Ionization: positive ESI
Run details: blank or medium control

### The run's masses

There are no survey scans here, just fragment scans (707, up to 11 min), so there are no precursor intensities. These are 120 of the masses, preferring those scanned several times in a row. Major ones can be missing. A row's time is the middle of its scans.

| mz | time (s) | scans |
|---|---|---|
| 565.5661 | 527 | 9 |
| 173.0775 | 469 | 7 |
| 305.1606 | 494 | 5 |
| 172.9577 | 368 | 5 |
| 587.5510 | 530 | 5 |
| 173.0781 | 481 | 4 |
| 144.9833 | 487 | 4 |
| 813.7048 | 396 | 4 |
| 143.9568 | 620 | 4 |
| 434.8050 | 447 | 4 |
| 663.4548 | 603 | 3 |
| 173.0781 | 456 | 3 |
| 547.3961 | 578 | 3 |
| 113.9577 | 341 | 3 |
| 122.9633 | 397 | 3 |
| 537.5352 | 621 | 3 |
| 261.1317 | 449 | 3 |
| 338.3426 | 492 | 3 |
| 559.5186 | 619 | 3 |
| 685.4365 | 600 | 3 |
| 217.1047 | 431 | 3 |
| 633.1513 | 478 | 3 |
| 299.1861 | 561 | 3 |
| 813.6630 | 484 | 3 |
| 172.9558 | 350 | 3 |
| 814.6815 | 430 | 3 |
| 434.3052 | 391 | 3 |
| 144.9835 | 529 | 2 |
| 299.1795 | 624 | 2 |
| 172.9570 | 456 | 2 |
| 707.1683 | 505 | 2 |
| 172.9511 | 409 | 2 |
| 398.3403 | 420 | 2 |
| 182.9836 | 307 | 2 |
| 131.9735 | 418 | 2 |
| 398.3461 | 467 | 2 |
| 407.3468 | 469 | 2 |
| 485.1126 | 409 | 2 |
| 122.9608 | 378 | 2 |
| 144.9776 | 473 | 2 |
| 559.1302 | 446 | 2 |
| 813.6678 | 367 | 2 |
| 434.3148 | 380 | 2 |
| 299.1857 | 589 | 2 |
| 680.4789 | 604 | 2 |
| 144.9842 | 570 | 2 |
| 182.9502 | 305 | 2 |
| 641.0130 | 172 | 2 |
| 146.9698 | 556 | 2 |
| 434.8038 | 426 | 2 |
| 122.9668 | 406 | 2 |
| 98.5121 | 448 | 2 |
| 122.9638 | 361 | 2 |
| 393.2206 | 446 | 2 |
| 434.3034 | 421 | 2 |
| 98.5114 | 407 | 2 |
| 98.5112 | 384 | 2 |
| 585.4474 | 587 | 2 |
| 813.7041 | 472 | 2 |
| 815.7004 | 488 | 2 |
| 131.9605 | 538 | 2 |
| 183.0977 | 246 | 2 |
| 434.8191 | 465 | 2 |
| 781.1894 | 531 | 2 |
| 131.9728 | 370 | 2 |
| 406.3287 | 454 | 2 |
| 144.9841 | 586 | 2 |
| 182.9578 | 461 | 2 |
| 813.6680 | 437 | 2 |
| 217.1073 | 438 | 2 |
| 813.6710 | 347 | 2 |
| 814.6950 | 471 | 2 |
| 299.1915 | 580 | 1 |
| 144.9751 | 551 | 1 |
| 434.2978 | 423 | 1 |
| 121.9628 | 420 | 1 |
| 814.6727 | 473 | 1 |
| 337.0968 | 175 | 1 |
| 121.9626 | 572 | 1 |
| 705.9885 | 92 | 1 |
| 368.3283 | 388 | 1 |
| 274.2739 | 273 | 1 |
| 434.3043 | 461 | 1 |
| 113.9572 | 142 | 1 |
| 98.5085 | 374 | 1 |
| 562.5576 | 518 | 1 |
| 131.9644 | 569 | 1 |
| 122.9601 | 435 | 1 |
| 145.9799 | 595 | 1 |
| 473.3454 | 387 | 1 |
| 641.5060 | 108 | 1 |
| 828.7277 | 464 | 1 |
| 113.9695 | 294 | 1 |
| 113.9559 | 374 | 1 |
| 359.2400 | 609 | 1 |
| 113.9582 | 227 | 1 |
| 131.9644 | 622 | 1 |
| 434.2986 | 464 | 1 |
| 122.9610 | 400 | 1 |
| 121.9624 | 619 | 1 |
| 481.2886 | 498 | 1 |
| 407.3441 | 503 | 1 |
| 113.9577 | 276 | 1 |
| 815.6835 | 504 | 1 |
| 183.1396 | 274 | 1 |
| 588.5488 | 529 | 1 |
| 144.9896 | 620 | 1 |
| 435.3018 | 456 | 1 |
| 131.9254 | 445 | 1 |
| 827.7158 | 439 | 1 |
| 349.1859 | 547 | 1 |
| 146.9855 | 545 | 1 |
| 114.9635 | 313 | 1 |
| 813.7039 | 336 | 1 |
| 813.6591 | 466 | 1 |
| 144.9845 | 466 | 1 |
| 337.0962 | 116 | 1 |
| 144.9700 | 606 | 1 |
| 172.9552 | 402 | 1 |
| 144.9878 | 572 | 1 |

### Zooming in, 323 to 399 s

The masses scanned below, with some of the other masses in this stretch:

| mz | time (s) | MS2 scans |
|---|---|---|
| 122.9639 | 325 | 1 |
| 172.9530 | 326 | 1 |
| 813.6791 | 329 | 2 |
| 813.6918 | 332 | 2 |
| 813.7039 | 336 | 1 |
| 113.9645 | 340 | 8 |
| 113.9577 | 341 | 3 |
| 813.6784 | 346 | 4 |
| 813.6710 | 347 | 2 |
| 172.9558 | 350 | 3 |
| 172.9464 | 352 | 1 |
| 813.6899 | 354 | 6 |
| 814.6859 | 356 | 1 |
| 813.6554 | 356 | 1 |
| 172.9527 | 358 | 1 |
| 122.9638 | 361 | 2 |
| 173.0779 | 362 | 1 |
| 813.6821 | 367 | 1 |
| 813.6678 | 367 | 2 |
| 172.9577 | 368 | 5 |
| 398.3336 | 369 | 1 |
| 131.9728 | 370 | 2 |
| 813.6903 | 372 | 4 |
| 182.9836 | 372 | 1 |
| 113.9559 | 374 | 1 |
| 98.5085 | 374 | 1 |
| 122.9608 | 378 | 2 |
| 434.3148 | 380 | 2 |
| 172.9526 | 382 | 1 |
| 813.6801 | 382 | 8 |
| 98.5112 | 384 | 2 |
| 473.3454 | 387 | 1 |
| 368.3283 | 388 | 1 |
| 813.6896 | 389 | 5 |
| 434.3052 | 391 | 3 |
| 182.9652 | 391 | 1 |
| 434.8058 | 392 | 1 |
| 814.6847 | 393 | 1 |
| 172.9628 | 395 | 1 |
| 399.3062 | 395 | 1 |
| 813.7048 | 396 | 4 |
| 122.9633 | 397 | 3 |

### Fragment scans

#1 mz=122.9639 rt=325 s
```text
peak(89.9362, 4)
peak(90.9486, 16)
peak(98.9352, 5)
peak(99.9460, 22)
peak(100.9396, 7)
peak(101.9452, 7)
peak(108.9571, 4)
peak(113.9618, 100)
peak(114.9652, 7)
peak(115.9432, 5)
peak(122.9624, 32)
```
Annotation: Reads as inorganic or metal-containing ion.

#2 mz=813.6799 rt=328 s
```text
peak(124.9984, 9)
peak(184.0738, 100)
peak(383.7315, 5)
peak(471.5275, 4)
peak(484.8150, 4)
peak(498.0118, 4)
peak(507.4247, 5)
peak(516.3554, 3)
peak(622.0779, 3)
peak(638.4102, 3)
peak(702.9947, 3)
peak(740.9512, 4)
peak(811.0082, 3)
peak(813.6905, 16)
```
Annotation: sphingomyelin; SM 42:2;O2; C47H93N2O6P; [M+H]+. Sum composition; the individual chains are not resolved.
Peak formulas, by exact mass: 813.6905 precursor | 184.0738 C5H15NO4P+ | 124.9984 C4HN2O3+

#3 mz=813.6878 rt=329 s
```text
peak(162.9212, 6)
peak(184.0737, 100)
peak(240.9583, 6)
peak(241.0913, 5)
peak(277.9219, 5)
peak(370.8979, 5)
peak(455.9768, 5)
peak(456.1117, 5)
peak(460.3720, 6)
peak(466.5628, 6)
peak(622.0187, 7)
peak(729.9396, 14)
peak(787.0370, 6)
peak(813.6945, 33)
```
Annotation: SM 42:2;O2, C47H93N2O6P, [M+H]+; sphingomyelin by its class-specific fragments.
Peak formulas, by exact mass: 184.0737 C5H15NO4P+

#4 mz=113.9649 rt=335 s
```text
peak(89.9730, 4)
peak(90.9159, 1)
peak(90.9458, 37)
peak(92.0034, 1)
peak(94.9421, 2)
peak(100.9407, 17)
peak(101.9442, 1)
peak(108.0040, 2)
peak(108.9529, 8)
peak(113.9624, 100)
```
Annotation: Probably not a sample metabolite as such: iron adduct ion, FeC2H4NO+.

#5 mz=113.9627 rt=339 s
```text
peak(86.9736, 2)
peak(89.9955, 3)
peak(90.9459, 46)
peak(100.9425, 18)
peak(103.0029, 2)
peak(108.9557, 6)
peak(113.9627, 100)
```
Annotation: Reads as inorganic or metal-containing ion.

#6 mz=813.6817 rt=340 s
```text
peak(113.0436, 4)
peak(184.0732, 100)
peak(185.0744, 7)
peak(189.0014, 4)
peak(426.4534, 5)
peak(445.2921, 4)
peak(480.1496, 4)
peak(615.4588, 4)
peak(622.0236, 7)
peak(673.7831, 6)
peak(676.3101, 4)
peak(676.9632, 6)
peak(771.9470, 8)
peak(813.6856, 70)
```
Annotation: sphingomyelin; SM 42:2;O2; C47H93N2O6P; [M+H]+.
Peak formulas, by exact mass: 813.6856 precursor | 184.0732 C5H15NO4P+

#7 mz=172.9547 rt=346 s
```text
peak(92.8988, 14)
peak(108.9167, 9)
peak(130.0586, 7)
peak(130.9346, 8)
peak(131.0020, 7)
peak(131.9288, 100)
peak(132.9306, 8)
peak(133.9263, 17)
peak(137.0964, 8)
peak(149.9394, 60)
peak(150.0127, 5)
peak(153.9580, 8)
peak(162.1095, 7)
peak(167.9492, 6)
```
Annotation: Reads as inorganic or metal-containing ion.

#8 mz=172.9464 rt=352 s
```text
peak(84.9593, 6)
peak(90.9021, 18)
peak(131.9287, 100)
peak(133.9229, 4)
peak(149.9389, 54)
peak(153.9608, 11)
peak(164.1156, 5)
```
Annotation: Reads as inorganic or metal-containing ion.

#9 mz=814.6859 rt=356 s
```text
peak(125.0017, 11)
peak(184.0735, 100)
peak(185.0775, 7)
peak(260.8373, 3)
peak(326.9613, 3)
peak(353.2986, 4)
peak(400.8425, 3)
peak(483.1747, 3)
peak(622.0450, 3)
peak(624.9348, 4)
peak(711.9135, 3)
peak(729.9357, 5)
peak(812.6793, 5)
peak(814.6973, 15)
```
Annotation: Lipid SM 42:2;O2 (C47H93N2O6P, [M+H]+); chains and positions are not fixed. The selected precursor is its M+1 isotope peak.

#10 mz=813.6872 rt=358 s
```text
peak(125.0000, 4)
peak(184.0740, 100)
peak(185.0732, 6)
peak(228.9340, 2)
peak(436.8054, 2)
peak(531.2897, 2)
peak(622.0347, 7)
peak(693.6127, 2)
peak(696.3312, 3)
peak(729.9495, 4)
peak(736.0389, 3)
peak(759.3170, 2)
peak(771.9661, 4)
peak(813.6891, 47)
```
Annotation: Fragments are those of a sphingomyelin. Mass fits SM 42:2;O2, C47H93N2O6P, as [M+H]+. Sum composition; the individual chains are not resolved.
Peak formulas, by exact mass: 813.6891 precursor | 184.0740 C5H15NO4P+ | 125.0000 C2H6O4P+

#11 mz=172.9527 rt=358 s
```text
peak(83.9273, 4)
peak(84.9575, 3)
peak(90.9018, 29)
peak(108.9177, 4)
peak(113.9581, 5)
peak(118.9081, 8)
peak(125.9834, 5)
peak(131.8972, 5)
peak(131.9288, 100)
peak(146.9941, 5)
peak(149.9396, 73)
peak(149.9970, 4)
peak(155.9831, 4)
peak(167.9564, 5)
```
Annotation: Reads as inorganic or metal-containing ion.

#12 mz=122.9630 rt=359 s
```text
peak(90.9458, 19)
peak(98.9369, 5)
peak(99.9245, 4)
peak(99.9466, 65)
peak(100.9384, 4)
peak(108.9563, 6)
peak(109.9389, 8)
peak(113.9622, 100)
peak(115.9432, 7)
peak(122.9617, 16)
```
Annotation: Reads as inorganic or metal-containing ion.

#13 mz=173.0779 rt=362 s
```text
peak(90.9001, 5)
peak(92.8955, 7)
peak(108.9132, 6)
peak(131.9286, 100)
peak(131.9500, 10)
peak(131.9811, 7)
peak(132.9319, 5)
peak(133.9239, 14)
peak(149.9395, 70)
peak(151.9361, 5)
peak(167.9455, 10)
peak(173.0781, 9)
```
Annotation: Reads as inorganic or metal-containing ion.

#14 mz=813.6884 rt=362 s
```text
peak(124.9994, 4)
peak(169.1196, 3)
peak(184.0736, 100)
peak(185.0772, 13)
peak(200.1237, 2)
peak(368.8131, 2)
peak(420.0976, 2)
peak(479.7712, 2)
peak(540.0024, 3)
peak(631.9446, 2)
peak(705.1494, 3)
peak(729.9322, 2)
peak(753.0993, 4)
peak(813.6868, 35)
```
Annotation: Level 3: SM 42:2;O2 | C47H93N2O6P | [M+H]+.
Peak formulas, by exact mass: 813.6868 precursor | 184.0736 C5H15NO4P+ | 124.9994 C2H6O4P+

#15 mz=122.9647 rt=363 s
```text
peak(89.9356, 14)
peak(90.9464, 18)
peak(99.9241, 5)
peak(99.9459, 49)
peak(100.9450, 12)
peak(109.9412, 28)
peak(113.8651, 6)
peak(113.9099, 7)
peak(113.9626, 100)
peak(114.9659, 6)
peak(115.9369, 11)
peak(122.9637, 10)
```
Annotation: Reads as inorganic or metal-containing ion.

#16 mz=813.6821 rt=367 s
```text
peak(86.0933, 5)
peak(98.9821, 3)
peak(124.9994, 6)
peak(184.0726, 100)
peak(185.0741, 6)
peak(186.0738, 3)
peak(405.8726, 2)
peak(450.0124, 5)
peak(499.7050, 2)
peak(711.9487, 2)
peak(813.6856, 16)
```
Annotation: [M+H]+ of SM 42:2;O2, C47H93N2O6P (rule-based lipid annotation).
Peak formulas, by exact mass: 813.6856 precursor | 184.0726 C5H15NO4P+ | 124.9994 C2H6O4P+

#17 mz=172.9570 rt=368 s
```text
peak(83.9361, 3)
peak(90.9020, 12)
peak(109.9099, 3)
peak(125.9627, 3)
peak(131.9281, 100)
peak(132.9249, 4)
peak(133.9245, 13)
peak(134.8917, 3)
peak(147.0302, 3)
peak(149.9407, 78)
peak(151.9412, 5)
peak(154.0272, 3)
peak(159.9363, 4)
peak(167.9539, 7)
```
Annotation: Reads as inorganic or metal-containing ion.

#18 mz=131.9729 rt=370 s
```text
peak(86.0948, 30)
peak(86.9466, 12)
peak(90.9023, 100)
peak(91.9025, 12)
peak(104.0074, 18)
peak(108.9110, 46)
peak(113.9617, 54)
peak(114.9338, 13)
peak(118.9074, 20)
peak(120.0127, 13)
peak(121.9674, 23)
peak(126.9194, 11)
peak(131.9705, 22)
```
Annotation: Reads as inorganic or metal-containing ion.

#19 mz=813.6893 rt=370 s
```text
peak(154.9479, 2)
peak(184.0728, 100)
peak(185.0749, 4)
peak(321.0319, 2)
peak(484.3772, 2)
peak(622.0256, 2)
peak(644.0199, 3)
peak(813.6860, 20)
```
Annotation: Lipid SM 42:2;O2 (C47H93N2O6P, [M+H]+); chains and positions are not fixed.
Peak formulas, by exact mass: 813.6860 precursor | 184.0728 C5H15NO4P+

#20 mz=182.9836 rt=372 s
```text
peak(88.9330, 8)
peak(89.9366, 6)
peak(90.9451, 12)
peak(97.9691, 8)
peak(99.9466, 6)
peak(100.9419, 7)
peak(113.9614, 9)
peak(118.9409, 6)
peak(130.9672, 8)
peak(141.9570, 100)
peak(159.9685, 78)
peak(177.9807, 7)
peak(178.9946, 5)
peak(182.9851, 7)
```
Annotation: Reads as inorganic or metal-containing ion.

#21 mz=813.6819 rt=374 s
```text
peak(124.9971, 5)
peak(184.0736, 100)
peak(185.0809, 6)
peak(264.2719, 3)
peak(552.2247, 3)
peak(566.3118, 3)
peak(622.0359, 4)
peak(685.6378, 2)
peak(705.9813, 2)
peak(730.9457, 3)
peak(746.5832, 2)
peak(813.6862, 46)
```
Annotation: Fragments are those of a sphingomyelin. Mass fits SM 42:2;O2, C47H93N2O6P, as [M+H]+. Sum composition; the individual chains are not resolved.
Peak formulas, by exact mass: 813.6862 precursor | 184.0736 C5H15NO4P+ | 124.9971 C4HN2O3+

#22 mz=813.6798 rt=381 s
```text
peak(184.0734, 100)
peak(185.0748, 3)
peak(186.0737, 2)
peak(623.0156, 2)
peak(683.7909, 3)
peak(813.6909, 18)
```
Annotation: Fragments are those of a sphingomyelin. Mass fits SM 42:2;O2, C47H93N2O6P, as [M+H]+.
Peak formulas, by exact mass: 813.6909 precursor | 184.0734 C5H15NO4P+

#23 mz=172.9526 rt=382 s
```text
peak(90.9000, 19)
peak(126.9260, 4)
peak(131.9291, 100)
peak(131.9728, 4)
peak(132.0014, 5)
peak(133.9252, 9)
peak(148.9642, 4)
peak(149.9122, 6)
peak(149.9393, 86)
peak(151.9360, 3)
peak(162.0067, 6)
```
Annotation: Reads as inorganic or metal-containing ion.

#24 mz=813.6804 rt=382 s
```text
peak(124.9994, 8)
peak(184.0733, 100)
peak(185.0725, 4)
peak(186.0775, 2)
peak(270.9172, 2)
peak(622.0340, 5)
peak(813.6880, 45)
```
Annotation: SM 42:2;O2, C47H93N2O6P, [M+H]+; sphingomyelin by its class-specific fragments. Only the total of carbons and double bonds is known.
Peak formulas, by exact mass: 813.6880 precursor | 184.0733 C5H15NO4P+ | 124.9994 C2H6O4P+

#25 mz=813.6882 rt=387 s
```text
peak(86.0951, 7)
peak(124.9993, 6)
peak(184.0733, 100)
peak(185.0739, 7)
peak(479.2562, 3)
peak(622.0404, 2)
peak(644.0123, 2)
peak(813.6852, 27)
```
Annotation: Level 3: SM 42:2;O2 | C47H93N2O6P | [M+H]+.
Peak formulas, by exact mass: 813.6852 precursor | 184.0733 C5H15NO4P+ | 124.9993 C2H6O4P+

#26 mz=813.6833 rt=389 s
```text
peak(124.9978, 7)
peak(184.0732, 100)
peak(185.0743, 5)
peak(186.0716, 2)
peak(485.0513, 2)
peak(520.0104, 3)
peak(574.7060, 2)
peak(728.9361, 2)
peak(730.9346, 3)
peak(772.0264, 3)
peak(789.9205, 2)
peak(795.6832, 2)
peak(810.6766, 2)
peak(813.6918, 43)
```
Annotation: Fragments are those of a sphingomyelin. Mass fits SM 42:2;O2, C47H93N2O6P, as [M+H]+.
Peak formulas, by exact mass: 813.6918 precursor | 184.0732 C5H15NO4P+ | 124.9978 C4HN2O3+

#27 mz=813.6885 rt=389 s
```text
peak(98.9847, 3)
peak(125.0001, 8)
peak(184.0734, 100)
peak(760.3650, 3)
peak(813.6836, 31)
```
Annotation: SM 42:2;O2, C47H93N2O6P, [M+H]+; sphingomyelin by its class-specific fragments.
Peak formulas, by exact mass: 813.6836 precursor | 184.0734 C5H15NO4P+ | 125.0001 C2H6O4P+

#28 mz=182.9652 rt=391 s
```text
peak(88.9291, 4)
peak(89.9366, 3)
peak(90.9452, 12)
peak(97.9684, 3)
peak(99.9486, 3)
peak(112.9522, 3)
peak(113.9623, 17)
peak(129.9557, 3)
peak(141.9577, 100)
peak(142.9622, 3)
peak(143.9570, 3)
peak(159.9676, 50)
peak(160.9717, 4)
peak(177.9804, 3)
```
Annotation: Reads as inorganic or metal-containing ion.

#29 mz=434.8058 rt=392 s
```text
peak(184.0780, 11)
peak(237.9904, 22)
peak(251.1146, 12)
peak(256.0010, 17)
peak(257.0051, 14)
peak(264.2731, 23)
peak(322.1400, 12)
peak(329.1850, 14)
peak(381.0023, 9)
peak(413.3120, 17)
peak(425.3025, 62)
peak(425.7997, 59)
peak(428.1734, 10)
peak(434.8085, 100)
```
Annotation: Unknown.

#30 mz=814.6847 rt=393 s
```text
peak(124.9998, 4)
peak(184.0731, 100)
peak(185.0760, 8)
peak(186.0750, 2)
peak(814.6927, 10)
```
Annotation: Probably SM 42:2;O2, C47H93N2O6P, as [M+H]+. The selected precursor is its M+1 isotope peak.

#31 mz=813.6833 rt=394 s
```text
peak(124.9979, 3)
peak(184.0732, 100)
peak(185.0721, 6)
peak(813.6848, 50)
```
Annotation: SM 42:2;O2, C47H93N2O6P, [M+H]+; sphingomyelin by its class-specific fragments.
Peak formulas, by exact mass: 813.6848 precursor | 184.0732 C5H15NO4P+

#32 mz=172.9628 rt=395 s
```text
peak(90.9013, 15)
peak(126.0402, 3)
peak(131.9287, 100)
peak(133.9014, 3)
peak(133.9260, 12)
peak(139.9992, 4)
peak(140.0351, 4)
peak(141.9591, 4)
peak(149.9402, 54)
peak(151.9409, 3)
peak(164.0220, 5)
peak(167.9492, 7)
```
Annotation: Reads as inorganic or metal-containing ion.

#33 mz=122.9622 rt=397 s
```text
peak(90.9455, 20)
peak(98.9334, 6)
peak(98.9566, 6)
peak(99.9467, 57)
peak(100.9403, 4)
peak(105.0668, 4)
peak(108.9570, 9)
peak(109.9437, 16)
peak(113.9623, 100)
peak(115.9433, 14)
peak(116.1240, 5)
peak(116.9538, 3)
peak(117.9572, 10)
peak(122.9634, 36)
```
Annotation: Reads as inorganic or metal-containing ion.

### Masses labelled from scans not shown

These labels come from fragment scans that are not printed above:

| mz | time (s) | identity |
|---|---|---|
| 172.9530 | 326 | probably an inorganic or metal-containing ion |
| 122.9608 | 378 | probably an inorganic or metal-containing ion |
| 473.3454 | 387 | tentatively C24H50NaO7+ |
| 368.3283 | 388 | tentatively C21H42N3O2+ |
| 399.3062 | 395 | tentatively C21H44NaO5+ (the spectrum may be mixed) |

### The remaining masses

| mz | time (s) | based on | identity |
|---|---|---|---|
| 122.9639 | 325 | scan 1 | probably an inorganic or metal-containing ion |
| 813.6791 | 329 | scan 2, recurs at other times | SM 42:2;O2, C47H93N2O6P [M+H]+ (perhaps background, or a peak's tail) |
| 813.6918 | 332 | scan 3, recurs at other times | SM 42:2;O2, C47H93N2O6P [M+H]+ (perhaps background, or a peak's tail) |
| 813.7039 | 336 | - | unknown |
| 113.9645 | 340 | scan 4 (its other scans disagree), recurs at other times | probably an iron adduct ion (perhaps background, or a peak's tail) |
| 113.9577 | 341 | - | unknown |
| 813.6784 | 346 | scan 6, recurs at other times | SM 42:2;O2, C47H93N2O6P [M+H]+ (perhaps background, or a peak's tail) |
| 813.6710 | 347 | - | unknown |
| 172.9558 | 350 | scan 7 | probably an inorganic or metal-containing ion |
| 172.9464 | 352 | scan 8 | probably an inorganic or metal-containing ion |
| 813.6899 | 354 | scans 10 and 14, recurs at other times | SM 42:2;O2, C47H93N2O6P [M+H]+ (perhaps background, or a peak's tail) |
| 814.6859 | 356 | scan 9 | perhaps an isotope peak of C47H94N2O6P+ |
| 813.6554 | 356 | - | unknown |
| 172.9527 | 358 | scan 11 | probably an inorganic or metal-containing ion |
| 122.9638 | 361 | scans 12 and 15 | probably an inorganic or metal-containing ion |
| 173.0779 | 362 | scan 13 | probably an inorganic or metal-containing ion |
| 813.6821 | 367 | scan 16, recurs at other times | SM 42:2;O2, C47H93N2O6P [M+H]+ (perhaps background, or a peak's tail) |
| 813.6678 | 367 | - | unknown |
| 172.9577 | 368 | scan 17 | probably an inorganic or metal-containing ion |
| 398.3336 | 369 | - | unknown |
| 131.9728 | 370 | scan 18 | probably an inorganic or metal-containing ion |
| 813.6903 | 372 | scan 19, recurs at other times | SM 42:2;O2, C47H93N2O6P [M+H]+ (perhaps background, or a peak's tail) |
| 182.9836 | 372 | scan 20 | probably an inorganic or metal-containing ion |
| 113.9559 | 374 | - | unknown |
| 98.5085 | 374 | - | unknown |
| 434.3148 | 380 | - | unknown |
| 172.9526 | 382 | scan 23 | probably an inorganic or metal-containing ion |
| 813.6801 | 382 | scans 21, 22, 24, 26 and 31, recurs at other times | SM 42:2;O2, C47H93N2O6P [M+H]+ (perhaps background, or a peak's tail) |
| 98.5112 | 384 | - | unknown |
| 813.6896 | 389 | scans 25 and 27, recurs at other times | SM 42:2;O2, C47H93N2O6P [M+H]+ (perhaps background, or a peak's tail) |
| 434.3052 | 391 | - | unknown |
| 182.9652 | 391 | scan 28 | probably an inorganic or metal-containing ion |
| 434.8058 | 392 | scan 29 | unknown |
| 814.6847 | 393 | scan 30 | perhaps an isotope peak of C47H94N2O6P+ |
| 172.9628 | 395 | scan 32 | probably an inorganic or metal-containing ion |
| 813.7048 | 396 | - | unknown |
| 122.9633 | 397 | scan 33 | probably an inorganic or metal-containing ion |